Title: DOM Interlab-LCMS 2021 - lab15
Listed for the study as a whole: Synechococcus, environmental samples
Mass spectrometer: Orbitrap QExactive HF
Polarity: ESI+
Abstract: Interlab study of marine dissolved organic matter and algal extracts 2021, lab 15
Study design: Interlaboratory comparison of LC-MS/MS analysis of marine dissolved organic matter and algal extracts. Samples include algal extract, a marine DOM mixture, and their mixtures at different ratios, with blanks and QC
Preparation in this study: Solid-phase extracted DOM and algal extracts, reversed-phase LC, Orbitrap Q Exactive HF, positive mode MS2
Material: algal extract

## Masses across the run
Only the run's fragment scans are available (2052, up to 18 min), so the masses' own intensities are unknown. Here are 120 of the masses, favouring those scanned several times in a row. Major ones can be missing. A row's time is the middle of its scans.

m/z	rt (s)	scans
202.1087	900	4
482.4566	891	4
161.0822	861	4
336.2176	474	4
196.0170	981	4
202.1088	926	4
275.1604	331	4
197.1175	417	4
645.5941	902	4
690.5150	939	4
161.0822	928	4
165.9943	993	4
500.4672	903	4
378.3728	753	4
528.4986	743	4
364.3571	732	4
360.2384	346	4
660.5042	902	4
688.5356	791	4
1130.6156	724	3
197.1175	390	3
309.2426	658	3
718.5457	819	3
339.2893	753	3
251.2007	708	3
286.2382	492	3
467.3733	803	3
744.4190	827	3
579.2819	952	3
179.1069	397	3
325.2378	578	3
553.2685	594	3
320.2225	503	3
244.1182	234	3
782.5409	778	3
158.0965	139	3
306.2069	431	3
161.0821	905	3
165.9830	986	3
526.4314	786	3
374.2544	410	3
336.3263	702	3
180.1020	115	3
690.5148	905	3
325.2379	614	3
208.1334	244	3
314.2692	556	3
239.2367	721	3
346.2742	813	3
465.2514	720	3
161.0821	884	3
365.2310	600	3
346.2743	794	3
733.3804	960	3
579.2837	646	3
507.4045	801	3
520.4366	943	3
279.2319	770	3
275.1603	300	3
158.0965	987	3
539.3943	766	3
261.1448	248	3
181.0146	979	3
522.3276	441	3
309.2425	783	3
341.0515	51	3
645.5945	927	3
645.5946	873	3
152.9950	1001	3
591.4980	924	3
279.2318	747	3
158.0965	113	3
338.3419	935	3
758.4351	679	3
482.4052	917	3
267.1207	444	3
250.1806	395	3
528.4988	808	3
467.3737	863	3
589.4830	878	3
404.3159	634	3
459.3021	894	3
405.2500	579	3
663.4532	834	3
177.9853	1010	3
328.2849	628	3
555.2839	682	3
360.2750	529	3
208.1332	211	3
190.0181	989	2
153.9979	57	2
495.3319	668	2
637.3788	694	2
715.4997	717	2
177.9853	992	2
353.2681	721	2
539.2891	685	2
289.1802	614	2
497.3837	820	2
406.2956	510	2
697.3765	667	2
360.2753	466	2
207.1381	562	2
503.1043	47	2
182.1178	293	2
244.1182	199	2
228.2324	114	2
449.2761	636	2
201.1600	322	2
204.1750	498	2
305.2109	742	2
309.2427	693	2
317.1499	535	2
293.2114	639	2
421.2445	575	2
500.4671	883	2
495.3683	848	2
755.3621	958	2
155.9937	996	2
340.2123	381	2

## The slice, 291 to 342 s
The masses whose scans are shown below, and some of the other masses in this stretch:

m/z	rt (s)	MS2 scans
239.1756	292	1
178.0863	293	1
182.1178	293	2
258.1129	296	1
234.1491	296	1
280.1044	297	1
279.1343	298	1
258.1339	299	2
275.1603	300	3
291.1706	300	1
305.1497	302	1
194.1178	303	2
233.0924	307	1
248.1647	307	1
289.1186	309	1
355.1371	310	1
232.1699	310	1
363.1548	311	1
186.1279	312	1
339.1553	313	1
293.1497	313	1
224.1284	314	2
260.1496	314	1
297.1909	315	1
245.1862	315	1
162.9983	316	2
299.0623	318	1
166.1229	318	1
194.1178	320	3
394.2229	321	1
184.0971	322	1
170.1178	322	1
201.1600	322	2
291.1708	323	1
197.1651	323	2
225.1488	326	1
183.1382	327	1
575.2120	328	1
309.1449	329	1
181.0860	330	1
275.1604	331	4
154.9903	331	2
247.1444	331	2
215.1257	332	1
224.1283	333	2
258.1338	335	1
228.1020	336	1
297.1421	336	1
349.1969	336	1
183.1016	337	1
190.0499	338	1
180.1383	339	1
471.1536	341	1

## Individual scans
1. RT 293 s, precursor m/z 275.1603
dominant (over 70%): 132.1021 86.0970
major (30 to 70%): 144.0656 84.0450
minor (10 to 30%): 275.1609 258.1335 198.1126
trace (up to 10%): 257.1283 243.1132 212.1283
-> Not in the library, but it fragments like gamma-Glutamylleucine (CC(C)CC(NC(=O)CCC(N)C(=O)O)C(=O)O) offset by +14.0157 = +CH2. That gives C12H22N2O5 ([M+H]+). Suggests one more CH2 (methylated form or homolog).
Peak assignments:
- 275.1609: C12H23N2O5+ precursor
- 258.1335: C12H20NO5+ (NH3 lost)
- 212.1283: C11H18NO3+ (CH5NO2 lost)
- 198.1126: C10H16NO3+ (C2H7NO2 lost)
- 144.0656: C6H10NO3+
- 132.1021: C6H14NO2+
- 86.0970: C5H12N+
- 84.0450: C4H6NO+

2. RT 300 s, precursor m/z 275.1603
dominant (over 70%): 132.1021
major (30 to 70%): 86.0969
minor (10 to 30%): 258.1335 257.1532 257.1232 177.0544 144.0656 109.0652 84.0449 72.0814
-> Ion C12H23N2O5+, likely [M+H]+ of C12H22N2O5; structure open.
Peak assignments:
- 258.1335: C12H20NO5+ (NH3 lost)
- 144.0656: C6H10NO3+
- 132.1021: C6H14NO2+
- 109.0652: C7H9O+
- 86.0969: C5H12N+
- 84.0449: C4H6NO+
- 72.0814: C4H10N+
Chance of each structure for C12H22N2O5 [M+H]+:
- COC(=O)C(N)CCC(=O)NC(C(=O)OC)C(C)C (in silico) 14%
- none of these 86%

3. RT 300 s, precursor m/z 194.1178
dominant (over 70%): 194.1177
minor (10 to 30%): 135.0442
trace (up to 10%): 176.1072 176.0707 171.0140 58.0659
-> Ion C11H16NO2+, likely [M+H]+ of C11H15NO2; structure open.
Peak assignments:
- 194.1177: C11H16NO2+ precursor
- 135.0442: C8H7O2+ (C3H9N lost)
- 58.0659: C3H8N+

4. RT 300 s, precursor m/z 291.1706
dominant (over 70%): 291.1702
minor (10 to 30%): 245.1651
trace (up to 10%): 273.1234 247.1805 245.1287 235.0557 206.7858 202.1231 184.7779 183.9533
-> Ion C16H23N2O3+, likely [M+H]+ of C16H22N2O3; structure open.
Peak assignments:
- 291.1702: C16H23N2O3+ precursor
- 247.1805: C15H23N2O+ (CO2 lost)
- 245.1651: C15H21N2O+ (CH2O2 lost)
- 245.1287: C14H17N2O2+ (C2H6O lost)
- 202.1231: C13H16NO+ (C3H7NO2 lost)

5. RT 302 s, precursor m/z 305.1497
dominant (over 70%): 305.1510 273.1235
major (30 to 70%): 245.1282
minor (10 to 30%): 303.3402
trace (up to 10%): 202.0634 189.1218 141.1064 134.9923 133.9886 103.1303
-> Likely Tomaymycin, CC=C1CC2C(OC)Nc3cc(O)c(OC)cc3C(=O)N2C1 (C16H20N2O4, [M+H]+).
Peak assignments:
- 305.1510: C16H21N2O4+ precursor
- 273.1235: C15H17N2O3+ (CH4O lost)
Chance of each structure for C16H20N2O4 [M+H]+:
- Tomaymycin, CC=C1CC2C(OC)Nc3cc(O)c(OC)cc3C(=O)N2C1 70%
- none of these 30%

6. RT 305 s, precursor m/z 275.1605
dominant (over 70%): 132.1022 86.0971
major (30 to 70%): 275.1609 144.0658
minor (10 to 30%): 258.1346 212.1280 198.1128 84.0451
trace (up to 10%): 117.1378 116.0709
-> Ion C12H23N2O5+, likely [M+H]+ of C12H22N2O5; structure open.
Peak assignments:
- 275.1609: C12H23N2O5+ precursor
- 258.1346: C12H20NO5+ (NH3 lost)
- 212.1280: C11H18NO3+ (CH5NO2 lost)
- 198.1128: C10H16NO3+ (C2H7NO2 lost)
- 144.0658: C6H10NO3+
- 132.1022: C6H14NO2+
- 116.0709: C5H10NO2+
- 86.0971: C5H12N+
- 84.0451: C4H6NO+
Chance of each structure for C12H22N2O5 [M+H]+:
- COC(=O)C(N)CCC(=O)NC(CC(C)C)C(=O)O (in silico) 8%
- CCC(C)C(NC(=O)CCC(N)C(=O)OC)C(=O)O (in silico) 3%
- none of these 89%

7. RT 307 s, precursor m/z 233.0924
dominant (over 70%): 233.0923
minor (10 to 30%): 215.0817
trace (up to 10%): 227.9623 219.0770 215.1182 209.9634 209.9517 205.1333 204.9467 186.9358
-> [M+H]+ of C12H12N2O3; best candidate, uncertain: nalidixic acid, CCn1cc(C(=O)O)c(=O)c2ccc(C)nc21.
Peak assignments:
- 233.0923: C12H13N2O3+ precursor
- 219.0770: C11H11N2O3+ (CH2 lost)
- 215.0817: C12H11N2O2+ (H2O lost)
Chance of each structure for C12H12N2O3 [M+H]+:
- nalidixic acid, CCn1cc(C(=O)O)c(=O)c2ccc(C)nc21 70%
- none of these 30%

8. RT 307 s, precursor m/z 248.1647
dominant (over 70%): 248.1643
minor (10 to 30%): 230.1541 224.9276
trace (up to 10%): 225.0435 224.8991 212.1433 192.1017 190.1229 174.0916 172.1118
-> Ion C15H22NO2+, likely [M+H]+ of C15H21NO2; structure open.
Peak assignments:
- 248.1643: C15H22NO2+ precursor
- 230.1541: C15H20NO+ (H2O lost)
- 212.1433: C15H18N+ (2 H2O lost)
- 192.1017: C11H14NO2+ (C4H8 lost)
- 190.1229: C12H16NO+ (C3H6O lost)
- 174.0916: C11H12NO+ (C4H10O lost)
- 172.1118: C12H14N+ (C3H8O2 lost)
Chance of each structure for C15H21NO2 [M+H]+:
- Cc1cccc(C(=O)C2CC(C)(C)OC2(C)C)n1 5%
- Cc1ccnc(C(=O)C2CC(C)(C)OC2(C)C)c1 5%
- none of these 90%

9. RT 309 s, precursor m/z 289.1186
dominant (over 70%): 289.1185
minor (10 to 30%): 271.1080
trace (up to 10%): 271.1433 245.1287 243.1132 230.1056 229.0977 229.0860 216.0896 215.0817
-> Ion C15H17N2O4+, likely [M+H]+ of C15H16N2O4; structure open.
Peak assignments:
- 289.1185: C15H17N2O4+ precursor
- 271.1080: C15H15N2O3+ (H2O lost)
- 245.1287: C14H17N2O2+ (CO2 lost)
- 243.1132: C14H15N2O2+ (CH2O2 lost)
- 229.0977: C13H13N2O2+ (C2H4O2 lost)
- 229.0860: C14H13O3+ (CH4N2O lost)
- 215.0817: C12H11N2O2+ (C3H6O2 lost)

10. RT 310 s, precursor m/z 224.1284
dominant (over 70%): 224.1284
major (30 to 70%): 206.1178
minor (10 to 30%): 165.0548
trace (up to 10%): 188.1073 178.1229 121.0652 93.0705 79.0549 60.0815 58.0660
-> Composition C12H18NO3+; not identified further.
Peak assignments:
- 224.1284: C12H18NO3+ precursor
- 206.1178: C12H16NO2+ (H2O lost)
- 188.1073: C12H14NO+ (2 H2O lost)
- 178.1229: C11H16NO+ (CH2O2 lost)
- 165.0548: C9H9O3+ (C3H9N lost)
- 121.0652: C8H9O+
- 93.0705: C7H9+
- 79.0549: C6H7+
- 58.0660: C3H8N+

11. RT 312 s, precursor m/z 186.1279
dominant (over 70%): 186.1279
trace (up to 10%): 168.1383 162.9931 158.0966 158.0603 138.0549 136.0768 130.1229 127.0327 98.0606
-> Composition C13H16N+; not identified further. May be an in-source fragment.

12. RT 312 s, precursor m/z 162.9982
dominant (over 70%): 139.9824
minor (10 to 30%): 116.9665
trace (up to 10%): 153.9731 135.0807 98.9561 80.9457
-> Reads as inorganic or metal-containing ion.

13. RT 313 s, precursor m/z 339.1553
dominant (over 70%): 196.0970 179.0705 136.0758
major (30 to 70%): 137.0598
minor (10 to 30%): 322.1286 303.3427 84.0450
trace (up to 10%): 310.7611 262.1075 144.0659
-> Likely COC(=O)C(N)CCC(=O)NC(Cc1ccc(O)cc1)C(=O)OC (C16H22N2O6, [M+H]+). Likely class: Carboxylic acids and derivatives.
Peak assignments:
- 322.1286: C16H20NO6+ (NH3 lost)
- 262.1075: C14H16NO4+ (C2H7NO2 lost)
- 196.0970: C10H14NO3+ from *NC(Cc1ccc(O)cc1)C(=O)OC
- 179.0705: C10H11O3+ from *C(Cc1ccc(O)cc1)C(=O)OC
- 144.0659: C6H10NO3+ from *C(=O)CCC(N)C(=O)OC
- 137.0598: C8H9O2+
- 136.0758: C8H10NO+ tyrosine immonium
- 84.0450: C4H6NO+
Chance of each structure for C16H22N2O6 [M+H]+:
- COC(=O)C(N)CCC(=O)NC(Cc1ccc(O)cc1)C(=O)OC 72%
- none of these 28%

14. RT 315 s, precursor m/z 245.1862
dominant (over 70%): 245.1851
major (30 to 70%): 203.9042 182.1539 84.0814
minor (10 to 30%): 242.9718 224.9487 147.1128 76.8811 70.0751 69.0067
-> [M+H]+ of C12H24N2O3; best candidate, uncertain: 6-amino-2-(hexanoylamino)hexanoic acid, CCCCCC(=O)NC(CCCCN)C(=O)O.

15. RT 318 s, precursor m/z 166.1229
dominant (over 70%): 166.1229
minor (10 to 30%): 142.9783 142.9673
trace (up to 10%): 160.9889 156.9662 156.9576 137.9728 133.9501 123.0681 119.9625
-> Tentative composition C10H16NO+.

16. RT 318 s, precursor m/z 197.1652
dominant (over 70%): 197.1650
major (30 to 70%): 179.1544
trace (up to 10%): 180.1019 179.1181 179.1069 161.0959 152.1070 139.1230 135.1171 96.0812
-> Composition C11H21N2O+; not identified further.
Peak assignments:
- 197.1650: C11H21N2O+ precursor
- 179.1544: C11H19N2+ (H2O lost)

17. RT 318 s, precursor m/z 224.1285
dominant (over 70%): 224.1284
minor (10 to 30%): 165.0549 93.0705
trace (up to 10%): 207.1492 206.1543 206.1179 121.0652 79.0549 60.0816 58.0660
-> Composition C12H18NO3+; not identified further.
Peak assignments:
- 224.1284: C12H18NO3+ precursor
- 206.1179: C12H16NO2+ (H2O lost)
- 165.0549: C9H9O3+ (C3H9N lost)
- 121.0652: C8H9O+
- 93.0705: C7H9+
- 79.0549: C6H7+
- 60.0816: C3H10N+
- 58.0660: C3H8N+

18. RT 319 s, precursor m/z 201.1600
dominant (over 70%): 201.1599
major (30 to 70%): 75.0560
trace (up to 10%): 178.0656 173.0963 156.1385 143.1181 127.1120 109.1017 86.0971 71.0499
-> Ion C10H21N2O2+, likely [M+H]+ of C10H20N2O2; structure open. Likely class: Carboxylic acids and derivatives.
Peak assignments:
- 201.1599: C10H21N2O2+ precursor
- 156.1385: C9H18NO+ (CH3NO lost)
- 143.1181: C7H15N2O+ (C3H6O lost)
- 127.1120: C8H15O+ (C2H6N2O lost)
- 109.1017: C8H13+ (C2H8N2O2 lost)
- 86.0971: C5H12N+
- 75.0560: C2H7N2O+
- 71.0499: C4H7O+
Chance of each structure for C10H20N2O2 [M+H]+:
- N-(2-amino-2-oxoethyl)octanamide, CCCCCCCC(=O)NCC(N)=O 17%
- Valrocemide, CCCC(CCC)C(=O)NCC(N)=O 3%
- none of these 80%

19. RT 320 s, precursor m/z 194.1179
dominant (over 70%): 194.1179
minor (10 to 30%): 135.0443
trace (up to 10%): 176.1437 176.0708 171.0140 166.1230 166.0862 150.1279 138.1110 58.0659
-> Tentatively (4-carboxyphenyl)methyl-trimethylazanium, C[N+](C)(C)Cc1ccc(C(=O)O)cc1 or a related isomer (C11H16NO2, [M]+).
Peak assignments:
- 194.1179: C11H16NO2+ precursor
- 166.1230: C10H16NO+ (CO lost)
- 135.0443: C8H7O2+ (C3H9N lost)
- 58.0659: C3H8N+
Chance of each structure for C11H16NO2 [M]+:
- (4-carboxyphenyl)methyl-trimethylazanium, C[N+](C)(C)Cc1ccc(C(=O)O)cc1 34%
- (3-carboxyphenyl)methyl-trimethylazanium, C[N+](C)(C)Cc1cccc(C(=O)O)c1 6%
- none of these 60%

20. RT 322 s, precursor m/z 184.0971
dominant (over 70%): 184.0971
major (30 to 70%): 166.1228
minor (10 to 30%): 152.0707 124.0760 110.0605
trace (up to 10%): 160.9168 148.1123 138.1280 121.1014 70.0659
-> Ion C9H14NO3+, likely [M+H]+ of C9H13NO3; structure open.
Peak assignments:
- 184.0971: C9H14NO3+ precursor
- 152.0707: C8H10NO2+ (CH4O lost)
- 124.0760: C7H10NO+ (C2H4O2 lost)
- 110.0605: C6H8NO+ (C3H6O2 lost)
- 70.0659: C4H8N+
Chance of each structure for C9H13NO3 [M+H]+:
- Ginkgotoxin, COCc1c(CO)cnc(C)c1O 7%
- 3-acetyl-5-methoxy-4,5-dimethyl-1H-pyrrol-2-one, COC1(C)NC(=O)C(C(C)=O)=C1C 4%
- methyl 3-(3-methyl-5-oxo-1,2-dihydropyrrol-4-yl)propanoate, COC(=O)CCC1=C(C)CNC1=O 3%
- none of these 86%

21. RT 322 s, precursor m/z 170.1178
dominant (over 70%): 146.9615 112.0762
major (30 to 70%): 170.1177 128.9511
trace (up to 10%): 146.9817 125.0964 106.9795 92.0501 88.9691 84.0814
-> Ion C9H16NO2+, likely [M+H]+ of C9H15NO2; structure open.

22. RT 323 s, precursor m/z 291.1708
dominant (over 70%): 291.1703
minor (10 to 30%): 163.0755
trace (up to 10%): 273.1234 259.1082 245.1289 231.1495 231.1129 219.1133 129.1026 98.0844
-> Tentative composition C16H23N2O3+.
Peak assignments:
- 291.1703: C16H23N2O3+ precursor
- 245.1289: C14H17N2O2+ (C2H6O lost)
- 231.1495: C14H19N2O+ (C2H4O2 lost)
- 231.1129: C13H15N2O2+ (C3H8O lost)
- 219.1133: C12H15N2O2+ (C4H8O lost)
- 163.0755: C10H11O2+
- 129.1026: C6H13N2O+

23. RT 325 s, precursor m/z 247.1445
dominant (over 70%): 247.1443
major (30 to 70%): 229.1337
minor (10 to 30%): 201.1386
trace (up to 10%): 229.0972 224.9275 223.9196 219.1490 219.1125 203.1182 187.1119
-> Composition C14H19N2O2+; not identified further.
Peak assignments:
- 247.1443: C14H19N2O2+ precursor
- 229.1337: C14H17N2O+ (H2O lost)
- 219.1125: C12H15N2O2+ (C2H4 lost)
- 203.1182: C12H15N2O+ (C2H4O lost)
- 201.1386: C13H17N2+ (CH2O2 lost)

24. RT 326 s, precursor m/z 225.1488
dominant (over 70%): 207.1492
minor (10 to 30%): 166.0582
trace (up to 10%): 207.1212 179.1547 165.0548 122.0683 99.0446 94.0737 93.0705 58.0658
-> Tentative composition C13H21O3+. The call may need more than this one scan.

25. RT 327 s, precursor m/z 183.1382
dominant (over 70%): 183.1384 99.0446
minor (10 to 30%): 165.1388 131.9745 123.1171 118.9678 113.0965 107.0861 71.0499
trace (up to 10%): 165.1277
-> Ion C11H19O2+, likely [M+H]+ of C11H18O2; structure open.
Peak assignments:
- 183.1384: C11H19O2+ precursor
- 165.1277: C11H17O+ (H2O lost)
- 123.1171: C9H15+ (C2H4O2 lost)
- 113.0965: C7H13O+ (C4H6O lost)
- 107.0861: C8H11+ (C3H8O2 lost)
- 99.0446: C5H7O2+ (C6H12 lost)
- 71.0499: C4H7O+

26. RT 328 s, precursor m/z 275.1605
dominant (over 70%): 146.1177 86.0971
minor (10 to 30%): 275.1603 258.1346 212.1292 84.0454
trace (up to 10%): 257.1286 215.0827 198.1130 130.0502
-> Ion C12H23N2O5+, likely [M+H]+ of C12H22N2O5; structure open.
Peak assignments:
- 275.1603: C12H23N2O5+ precursor
- 258.1346: C12H20NO5+ (NH3 lost)
- 212.1292: C11H18NO3+ (CH5NO2 lost)
- 198.1130: C10H16NO3+ (C2H7NO2 lost)
- 146.1177: C7H16NO2+
- 130.0502: C5H8NO3+
- 86.0971: C5H12N+
- 84.0454: C4H6NO+
Chance of each structure for C12H22N2O5 [M+H]+:
- COC(=O)C(CC(C)C)NC(=O)CCC(N)C(=O)O (in silico) 23%
- none of these 77%

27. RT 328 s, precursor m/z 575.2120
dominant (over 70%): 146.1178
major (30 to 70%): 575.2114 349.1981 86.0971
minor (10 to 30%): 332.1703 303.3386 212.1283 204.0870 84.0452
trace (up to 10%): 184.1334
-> By mass alone: 146.1178 C7H16NO2+, 86.0971 C5H12N+, 84.0452 C4H6NO+. No formula scored well. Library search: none.

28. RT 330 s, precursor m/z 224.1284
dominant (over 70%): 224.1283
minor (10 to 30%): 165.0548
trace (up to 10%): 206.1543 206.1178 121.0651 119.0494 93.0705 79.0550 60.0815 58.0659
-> Composition C12H18NO3+; not identified further.
Peak assignments:
- 224.1283: C12H18NO3+ precursor
- 206.1178: C12H16NO2+ (H2O lost)
- 165.0548: C9H9O3+ (C3H9N lost)
- 121.0651: C8H9O+
- 93.0705: C7H9+
- 79.0550: C6H7+
- 60.0815: C3H10N+
- 58.0659: C3H8N+

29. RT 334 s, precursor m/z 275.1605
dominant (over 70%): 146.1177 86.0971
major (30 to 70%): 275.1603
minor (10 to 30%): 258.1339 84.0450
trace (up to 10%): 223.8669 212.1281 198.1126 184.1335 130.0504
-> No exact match. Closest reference: gamma-Glutamylleucine, CC(C)CC(NC(=O)CCC(N)C(=O)O)C(=O)O ([M+H]+ 261.1445), shifted by +14.0157 (+CH2). Ion C12H23N2O5+, neutral C12H22N2O5. Most simply one more CH2 (methylated form or homolog), position undetermined.
Peak assignments:
- 275.1603: C12H23N2O5+ precursor
- 258.1339: C12H20NO5+ (NH3 lost)
- 212.1281: C11H18NO3+ (CH5NO2 lost)
- 198.1126: C10H16NO3+ (C2H7NO2 lost)
- 184.1335: C10H18NO2+ (C2H5NO3 lost)
- 146.1177: C7H16NO2+
- 130.0504: C5H8NO3+
- 86.0971: C5H12N+
- 84.0450: C4H6NO+

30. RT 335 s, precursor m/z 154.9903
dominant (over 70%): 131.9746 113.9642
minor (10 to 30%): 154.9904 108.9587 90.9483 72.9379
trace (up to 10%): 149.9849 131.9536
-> Reads as inorganic or metal-containing ion.

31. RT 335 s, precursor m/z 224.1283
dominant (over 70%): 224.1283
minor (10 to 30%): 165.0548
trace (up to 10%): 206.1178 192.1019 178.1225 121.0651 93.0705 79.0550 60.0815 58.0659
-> Composition C12H18NO3+; not identified further.
Peak assignments:
- 224.1283: C12H18NO3+ precursor
- 206.1178: C12H16NO2+ (H2O lost)
- 192.1019: C11H14NO2+ (CH4O lost)
- 178.1225: C11H16NO+ (CH2O2 lost)
- 165.0548: C9H9O3+ (C3H9N lost)
- 121.0651: C8H9O+
- 93.0705: C7H9+
- 79.0550: C6H7+
- 60.0815: C3H10N+
- 58.0659: C3H8N+

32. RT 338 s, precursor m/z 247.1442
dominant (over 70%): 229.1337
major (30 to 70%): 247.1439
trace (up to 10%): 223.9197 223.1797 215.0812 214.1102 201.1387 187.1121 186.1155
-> Composition C14H19N2O2+; not identified further.
Peak assignments:
- 247.1439: C14H19N2O2+ precursor
- 229.1337: C14H17N2O+ (H2O lost)

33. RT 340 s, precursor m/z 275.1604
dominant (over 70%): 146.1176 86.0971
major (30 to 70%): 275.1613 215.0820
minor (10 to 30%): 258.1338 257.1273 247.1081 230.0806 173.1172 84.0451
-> Ion C12H23N2O5+, likely [M+H]+ of C12H22N2O5; structure open. Likely class: Carboxylic acids and derivatives.
Peak assignments:
- 275.1613: C12H23N2O5+ precursor
- 258.1338: C12H20NO5+ (NH3 lost)
- 257.1273: C12H19NO5+•
- 173.1172: C9H17O3+
- 146.1176: C7H16NO2+
- 86.0971: C5H12N+
- 84.0451: C4H6NO+
Chance of each structure for C12H22N2O5 [M+H]+:
- COC(=O)C(CC(C)C)NC(=O)CCC(N)C(=O)O (in silico) 23%
- none of these 77%

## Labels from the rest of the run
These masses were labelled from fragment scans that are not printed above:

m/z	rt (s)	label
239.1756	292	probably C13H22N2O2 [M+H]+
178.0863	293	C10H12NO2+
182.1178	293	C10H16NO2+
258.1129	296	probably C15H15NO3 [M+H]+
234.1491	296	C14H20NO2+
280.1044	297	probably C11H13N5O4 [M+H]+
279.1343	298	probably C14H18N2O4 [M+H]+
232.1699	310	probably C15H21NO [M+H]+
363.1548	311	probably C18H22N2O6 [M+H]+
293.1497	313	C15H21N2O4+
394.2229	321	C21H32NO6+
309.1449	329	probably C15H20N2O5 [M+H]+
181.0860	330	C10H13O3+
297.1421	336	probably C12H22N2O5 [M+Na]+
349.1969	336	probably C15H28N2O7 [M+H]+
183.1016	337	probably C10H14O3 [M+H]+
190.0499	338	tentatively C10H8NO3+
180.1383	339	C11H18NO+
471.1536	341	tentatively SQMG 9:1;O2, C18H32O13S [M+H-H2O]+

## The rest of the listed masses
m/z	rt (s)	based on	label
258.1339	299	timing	probably [M+H-NH3]+ of the molecule that gives 275.1603 (C12H22N2O5)
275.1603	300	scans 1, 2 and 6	probably C12H22N2O5 [M+H]+
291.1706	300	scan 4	probably C16H22N2O3 [M+H]+
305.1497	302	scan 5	likely Tomaymycin, C16H20N2O4 [M+H]+
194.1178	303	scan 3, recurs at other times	probably C11H15NO2 [M+H]+ (perhaps background, or a peak's tail)
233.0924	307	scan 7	tentatively nalidixic acid, C12H12N2O3 [M+H]+
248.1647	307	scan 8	probably C15H21NO2 [M+H]+
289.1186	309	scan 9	probably C15H16N2O4 [M+H]+
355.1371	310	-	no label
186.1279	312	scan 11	probably C13H16N+
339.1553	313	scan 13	likely COC(=O)C(N)CCC(=O)NC(Cc1ccc(O)cc1)C(=O)OC, C16H22N2O6 [M+H]+
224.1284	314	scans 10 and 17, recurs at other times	C12H18NO3+ (perhaps background, or a peak's tail)
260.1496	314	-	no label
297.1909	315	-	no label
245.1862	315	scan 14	tentatively 6-amino-2-(hexanoylamino)hexanoic acid, C12H24N2O3 [M+H]+
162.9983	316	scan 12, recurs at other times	probably an inorganic or metal-containing ion (perhaps background, or a peak's tail)
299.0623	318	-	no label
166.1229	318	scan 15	tentatively C10H16NO+
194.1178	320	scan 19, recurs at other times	tentatively (4-carboxyphenyl)methyl-trimethylazanium or an isomer, C11H16NO2 [M]+, usually a lab contaminant (perhaps background, or a peak's tail)
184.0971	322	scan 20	probably C9H13NO3 [M+H]+
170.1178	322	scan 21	probably C9H15NO2 [M+H]+
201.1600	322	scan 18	probably C10H20N2O2 [M+H]+
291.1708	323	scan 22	tentatively C16H23N2O3+
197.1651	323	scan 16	C11H21N2O+
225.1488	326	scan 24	tentatively C13H21O3+
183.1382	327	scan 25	probably C11H18O2 [M+H]+
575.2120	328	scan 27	no label
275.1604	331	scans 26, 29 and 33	probably C12H22N2O5 [M+H]+
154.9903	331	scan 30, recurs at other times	probably an inorganic or metal-containing ion (perhaps background, or a peak's tail)
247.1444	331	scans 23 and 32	C14H19N2O2+
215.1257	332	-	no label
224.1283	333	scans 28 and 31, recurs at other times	C12H18NO3+ (perhaps background, or a peak's tail)
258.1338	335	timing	probably [M+H-NH3]+ of the molecule that gives 275.1604 (C12H22N2O5)
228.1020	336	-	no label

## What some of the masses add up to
- At 300 s, 2 masses probably come from one molecule, C12H22N2O5: 275.1603 [M+H]+ and 258.1339 [M+H-NH3]+.
- At 331 s, 2 masses probably come from one molecule, C12H22N2O5: 275.1604 [M+H]+ and 258.1338 [M+H-NH3]+.